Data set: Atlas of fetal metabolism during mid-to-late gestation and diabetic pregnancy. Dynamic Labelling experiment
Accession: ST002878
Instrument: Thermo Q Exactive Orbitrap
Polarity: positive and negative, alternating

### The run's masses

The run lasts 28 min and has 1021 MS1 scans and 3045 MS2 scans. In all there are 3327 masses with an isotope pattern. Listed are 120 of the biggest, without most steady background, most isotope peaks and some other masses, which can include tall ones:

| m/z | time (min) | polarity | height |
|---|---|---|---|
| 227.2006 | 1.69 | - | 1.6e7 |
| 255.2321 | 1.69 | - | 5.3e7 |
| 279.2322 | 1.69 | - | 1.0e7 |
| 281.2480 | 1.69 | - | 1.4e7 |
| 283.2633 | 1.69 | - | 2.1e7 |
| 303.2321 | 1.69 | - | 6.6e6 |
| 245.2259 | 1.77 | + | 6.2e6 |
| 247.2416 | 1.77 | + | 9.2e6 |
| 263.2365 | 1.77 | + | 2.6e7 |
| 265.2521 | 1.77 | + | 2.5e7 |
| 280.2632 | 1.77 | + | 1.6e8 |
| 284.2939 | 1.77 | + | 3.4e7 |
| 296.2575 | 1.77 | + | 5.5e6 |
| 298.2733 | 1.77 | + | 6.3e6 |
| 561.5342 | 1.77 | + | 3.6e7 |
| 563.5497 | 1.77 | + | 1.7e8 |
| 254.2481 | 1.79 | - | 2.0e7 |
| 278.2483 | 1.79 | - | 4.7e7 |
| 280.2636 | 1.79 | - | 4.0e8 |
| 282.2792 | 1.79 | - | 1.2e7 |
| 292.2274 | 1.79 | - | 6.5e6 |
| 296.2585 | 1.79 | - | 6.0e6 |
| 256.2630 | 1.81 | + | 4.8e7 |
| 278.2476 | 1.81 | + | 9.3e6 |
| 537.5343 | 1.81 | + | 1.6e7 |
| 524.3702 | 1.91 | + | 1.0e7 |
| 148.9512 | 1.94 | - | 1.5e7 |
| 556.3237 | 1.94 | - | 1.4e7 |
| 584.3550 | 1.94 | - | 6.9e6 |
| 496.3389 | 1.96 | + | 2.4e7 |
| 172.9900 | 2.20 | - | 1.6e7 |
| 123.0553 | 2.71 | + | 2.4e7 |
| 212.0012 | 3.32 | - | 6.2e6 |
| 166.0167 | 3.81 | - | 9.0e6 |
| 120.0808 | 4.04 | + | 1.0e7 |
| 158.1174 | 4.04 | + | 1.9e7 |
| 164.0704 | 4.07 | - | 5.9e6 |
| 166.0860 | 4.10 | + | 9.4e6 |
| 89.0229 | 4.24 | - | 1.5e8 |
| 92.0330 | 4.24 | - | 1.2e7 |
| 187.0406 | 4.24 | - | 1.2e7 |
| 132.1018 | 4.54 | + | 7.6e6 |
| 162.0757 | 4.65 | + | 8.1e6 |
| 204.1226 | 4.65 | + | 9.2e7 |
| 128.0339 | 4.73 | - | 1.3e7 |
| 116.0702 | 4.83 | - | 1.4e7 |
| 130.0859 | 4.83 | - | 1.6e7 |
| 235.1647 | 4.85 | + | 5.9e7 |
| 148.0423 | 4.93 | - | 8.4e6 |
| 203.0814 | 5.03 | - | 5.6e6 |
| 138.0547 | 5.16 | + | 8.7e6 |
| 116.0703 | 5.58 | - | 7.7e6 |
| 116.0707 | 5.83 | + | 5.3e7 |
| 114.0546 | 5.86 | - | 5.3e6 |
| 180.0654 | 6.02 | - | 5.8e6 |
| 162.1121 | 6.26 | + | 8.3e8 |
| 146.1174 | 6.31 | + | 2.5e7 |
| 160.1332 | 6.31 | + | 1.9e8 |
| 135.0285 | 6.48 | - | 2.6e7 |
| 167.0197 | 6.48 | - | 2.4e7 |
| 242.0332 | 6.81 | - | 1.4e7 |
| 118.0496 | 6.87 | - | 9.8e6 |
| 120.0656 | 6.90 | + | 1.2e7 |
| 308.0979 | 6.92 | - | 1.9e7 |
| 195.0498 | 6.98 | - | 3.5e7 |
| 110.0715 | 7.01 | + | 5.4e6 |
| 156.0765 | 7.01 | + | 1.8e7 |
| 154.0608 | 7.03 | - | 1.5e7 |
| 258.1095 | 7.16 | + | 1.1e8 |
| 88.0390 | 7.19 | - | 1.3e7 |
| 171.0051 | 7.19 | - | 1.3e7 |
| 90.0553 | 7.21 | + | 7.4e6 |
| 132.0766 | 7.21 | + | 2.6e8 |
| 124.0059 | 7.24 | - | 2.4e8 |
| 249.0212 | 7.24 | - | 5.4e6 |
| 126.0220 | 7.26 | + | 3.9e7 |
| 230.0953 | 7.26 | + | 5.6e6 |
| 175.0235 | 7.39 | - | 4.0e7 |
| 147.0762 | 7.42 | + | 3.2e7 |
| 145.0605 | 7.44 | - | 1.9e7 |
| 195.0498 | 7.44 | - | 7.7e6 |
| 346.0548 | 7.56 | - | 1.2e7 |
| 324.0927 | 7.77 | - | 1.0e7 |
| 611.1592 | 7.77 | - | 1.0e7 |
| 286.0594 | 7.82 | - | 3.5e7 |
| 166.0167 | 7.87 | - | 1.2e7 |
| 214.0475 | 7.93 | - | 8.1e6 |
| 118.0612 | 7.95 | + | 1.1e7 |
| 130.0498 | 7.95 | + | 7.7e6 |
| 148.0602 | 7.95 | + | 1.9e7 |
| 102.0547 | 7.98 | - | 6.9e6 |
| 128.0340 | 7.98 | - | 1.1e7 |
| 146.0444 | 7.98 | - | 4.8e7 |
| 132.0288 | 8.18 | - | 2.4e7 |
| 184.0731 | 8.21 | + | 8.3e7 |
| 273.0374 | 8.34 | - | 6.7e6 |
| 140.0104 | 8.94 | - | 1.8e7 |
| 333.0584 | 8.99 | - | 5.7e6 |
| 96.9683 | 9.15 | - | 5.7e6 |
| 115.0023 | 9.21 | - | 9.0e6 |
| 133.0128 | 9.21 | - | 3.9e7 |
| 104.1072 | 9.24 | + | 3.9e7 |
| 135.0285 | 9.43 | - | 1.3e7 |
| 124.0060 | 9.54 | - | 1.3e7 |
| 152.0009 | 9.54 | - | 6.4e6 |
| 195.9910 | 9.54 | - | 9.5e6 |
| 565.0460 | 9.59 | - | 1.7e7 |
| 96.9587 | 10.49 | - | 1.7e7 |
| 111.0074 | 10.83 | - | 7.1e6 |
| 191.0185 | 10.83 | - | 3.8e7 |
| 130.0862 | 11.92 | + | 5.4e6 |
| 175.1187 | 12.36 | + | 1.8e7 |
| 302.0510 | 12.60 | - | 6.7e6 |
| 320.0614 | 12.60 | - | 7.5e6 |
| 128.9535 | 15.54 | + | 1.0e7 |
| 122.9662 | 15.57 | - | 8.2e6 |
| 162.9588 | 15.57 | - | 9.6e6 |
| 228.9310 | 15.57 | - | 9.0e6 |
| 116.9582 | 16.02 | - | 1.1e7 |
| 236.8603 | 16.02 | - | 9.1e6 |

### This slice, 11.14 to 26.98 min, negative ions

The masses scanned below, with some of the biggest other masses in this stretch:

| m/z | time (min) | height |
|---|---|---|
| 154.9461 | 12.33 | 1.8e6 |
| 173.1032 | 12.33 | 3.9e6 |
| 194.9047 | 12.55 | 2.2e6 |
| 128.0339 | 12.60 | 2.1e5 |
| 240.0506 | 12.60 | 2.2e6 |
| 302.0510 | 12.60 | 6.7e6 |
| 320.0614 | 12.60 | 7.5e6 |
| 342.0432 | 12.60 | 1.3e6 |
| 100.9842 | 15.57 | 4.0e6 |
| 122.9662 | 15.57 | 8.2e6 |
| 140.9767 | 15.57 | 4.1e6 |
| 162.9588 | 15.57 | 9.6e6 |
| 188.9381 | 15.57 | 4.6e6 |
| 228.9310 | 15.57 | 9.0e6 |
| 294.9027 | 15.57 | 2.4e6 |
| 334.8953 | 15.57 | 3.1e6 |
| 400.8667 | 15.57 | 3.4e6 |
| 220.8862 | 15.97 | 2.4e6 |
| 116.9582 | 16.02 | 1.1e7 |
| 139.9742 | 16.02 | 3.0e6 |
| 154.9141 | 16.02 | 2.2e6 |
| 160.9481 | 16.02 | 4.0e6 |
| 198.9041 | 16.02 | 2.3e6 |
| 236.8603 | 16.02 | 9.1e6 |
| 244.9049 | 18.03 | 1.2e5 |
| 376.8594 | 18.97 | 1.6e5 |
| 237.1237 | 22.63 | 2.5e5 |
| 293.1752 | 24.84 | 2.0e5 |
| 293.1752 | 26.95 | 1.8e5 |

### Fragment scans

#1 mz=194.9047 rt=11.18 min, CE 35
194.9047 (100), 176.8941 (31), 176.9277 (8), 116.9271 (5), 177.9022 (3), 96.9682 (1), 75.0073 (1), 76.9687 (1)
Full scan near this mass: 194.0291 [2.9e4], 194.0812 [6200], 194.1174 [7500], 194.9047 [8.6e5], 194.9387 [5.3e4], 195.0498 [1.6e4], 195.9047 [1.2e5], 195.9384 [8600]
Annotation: Likely inorganic or metal-containing ion.

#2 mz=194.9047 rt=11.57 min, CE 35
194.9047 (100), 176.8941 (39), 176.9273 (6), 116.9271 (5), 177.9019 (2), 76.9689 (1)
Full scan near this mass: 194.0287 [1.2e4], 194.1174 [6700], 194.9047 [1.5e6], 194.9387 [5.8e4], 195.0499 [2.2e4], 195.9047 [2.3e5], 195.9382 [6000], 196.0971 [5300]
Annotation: Likely inorganic or metal-containing ion.

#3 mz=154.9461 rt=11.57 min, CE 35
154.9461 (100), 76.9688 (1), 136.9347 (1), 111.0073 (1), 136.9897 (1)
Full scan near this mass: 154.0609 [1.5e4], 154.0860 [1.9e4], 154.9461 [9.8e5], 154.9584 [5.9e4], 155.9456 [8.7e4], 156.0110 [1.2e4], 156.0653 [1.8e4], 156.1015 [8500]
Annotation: Likely inorganic or metal-containing ion. This scan alone may not settle the call.

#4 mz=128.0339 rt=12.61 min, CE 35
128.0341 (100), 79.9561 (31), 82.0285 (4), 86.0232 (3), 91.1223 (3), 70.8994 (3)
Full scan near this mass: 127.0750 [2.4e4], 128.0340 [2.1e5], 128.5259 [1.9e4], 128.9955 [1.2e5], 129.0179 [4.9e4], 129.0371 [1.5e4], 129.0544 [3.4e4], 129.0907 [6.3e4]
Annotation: Precursor loses C2H2O to 86.0232, CH2O2 to 82.0285. No formula scored well. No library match.

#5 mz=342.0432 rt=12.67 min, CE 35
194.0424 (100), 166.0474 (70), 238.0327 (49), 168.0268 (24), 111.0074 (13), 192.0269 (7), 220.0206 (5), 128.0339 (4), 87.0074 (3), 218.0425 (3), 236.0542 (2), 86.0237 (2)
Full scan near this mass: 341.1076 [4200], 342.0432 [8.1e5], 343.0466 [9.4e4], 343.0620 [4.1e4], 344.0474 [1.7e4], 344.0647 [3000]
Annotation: Likely formula C11H15NO10 ([M+Na-2H]-, ion C11H13NNaO10-). Likely class: Carboxylic acids and derivatives. This ion alone may not settle the call.
Annotated peaks:
111.0074 = C3H4NaO3-
192.0269 = C7H7NNaO4-
238.0327 = C8H9NNaO6-

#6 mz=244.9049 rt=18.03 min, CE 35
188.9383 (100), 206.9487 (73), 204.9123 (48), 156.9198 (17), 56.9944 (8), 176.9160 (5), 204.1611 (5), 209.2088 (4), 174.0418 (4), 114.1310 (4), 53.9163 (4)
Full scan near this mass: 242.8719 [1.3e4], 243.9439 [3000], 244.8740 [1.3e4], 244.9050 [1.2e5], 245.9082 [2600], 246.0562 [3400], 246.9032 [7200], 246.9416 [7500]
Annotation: Likely inorganic or metal-containing ion.

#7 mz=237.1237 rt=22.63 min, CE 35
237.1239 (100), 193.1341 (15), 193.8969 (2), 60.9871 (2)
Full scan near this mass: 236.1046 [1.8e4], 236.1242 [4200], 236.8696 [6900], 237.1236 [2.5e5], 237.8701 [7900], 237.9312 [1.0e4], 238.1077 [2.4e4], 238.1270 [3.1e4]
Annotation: Composition C12H17N2O3-; not identified further.
Annotated peaks:
193.1341 = C11H17N2O-
237.1239 = C12H17N2O3- (precursor)

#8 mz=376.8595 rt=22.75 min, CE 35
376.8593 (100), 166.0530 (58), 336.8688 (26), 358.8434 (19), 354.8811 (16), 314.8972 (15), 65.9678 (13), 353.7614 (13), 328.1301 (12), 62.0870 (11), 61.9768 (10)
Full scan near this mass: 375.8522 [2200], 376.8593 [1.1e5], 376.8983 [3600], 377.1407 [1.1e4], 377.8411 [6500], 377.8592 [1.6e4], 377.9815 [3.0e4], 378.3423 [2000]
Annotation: Likely inorganic or metal-containing ion.

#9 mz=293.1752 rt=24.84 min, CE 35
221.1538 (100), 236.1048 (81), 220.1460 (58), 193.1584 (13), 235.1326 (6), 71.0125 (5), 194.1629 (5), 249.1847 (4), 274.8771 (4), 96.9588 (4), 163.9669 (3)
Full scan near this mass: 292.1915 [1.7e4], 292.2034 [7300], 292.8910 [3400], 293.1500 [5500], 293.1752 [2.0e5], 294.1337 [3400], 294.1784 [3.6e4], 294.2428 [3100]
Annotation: Ranked ion formulas (unconfirmed): C17H25O4- 0.89. Under C17H25O4-: assigned product ions: 249.1847 C16H25O2-, 221.1538 C14H21O2-. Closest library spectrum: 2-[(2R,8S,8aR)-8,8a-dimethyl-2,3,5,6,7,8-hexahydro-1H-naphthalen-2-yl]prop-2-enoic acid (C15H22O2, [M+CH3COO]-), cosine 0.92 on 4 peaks; too weak to name it.

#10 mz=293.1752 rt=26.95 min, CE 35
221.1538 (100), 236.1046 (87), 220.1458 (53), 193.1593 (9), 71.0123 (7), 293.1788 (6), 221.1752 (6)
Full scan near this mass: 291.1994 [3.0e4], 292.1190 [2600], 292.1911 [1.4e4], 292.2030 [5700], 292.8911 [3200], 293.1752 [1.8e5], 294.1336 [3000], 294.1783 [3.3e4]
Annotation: Composition C17H25O4-; not identified further.
Annotated peaks:
193.1593 = C13H21O-
220.1458 = C14H20O2-•
221.1538 = C14H21O2-
236.1046 = C13H16O4-•
293.1788 = C17H25O4- (precursor)

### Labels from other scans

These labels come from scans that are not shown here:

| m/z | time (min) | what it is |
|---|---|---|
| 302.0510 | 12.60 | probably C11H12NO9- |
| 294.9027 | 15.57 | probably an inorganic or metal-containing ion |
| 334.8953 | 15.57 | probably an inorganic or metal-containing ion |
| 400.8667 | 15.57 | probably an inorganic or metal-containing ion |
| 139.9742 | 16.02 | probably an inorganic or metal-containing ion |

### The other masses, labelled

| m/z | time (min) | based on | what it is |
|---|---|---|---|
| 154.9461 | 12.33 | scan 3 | probably an inorganic or metal-containing ion |
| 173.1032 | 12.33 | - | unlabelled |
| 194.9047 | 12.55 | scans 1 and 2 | probably an inorganic or metal-containing ion |
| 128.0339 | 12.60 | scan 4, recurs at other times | unlabelled (perhaps background, or a peak's tail) |
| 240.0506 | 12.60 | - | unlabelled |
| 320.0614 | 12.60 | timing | probably [M-H]- of the molecule that gives 342.0432 (C11H15NO10) |
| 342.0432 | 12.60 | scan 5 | probably C11H15NO10 [M+Na-2H]- |
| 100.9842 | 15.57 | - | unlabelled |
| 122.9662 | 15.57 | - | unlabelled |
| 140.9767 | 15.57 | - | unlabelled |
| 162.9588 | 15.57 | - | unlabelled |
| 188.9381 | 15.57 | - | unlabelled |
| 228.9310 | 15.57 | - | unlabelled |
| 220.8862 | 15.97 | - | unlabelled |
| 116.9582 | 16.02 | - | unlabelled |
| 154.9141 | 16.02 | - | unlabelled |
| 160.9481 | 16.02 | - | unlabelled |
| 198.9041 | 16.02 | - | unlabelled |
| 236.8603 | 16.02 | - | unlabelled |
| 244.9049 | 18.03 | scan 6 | probably an inorganic or metal-containing ion |
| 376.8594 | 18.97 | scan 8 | probably an inorganic or metal-containing ion |
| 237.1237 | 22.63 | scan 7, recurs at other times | C12H17N2O3- (perhaps background, or a peak's tail) |
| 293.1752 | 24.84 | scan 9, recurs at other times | unlabelled (perhaps background, or a peak's tail) |
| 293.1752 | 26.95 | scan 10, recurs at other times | C17H25O4- (perhaps background, or a peak's tail) |

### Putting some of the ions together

- At 12.60 min, 2 masses probably come from one molecule, C11H15NO10: 342.0432 [M+Na-2H]- and 320.0614 [M-H]-.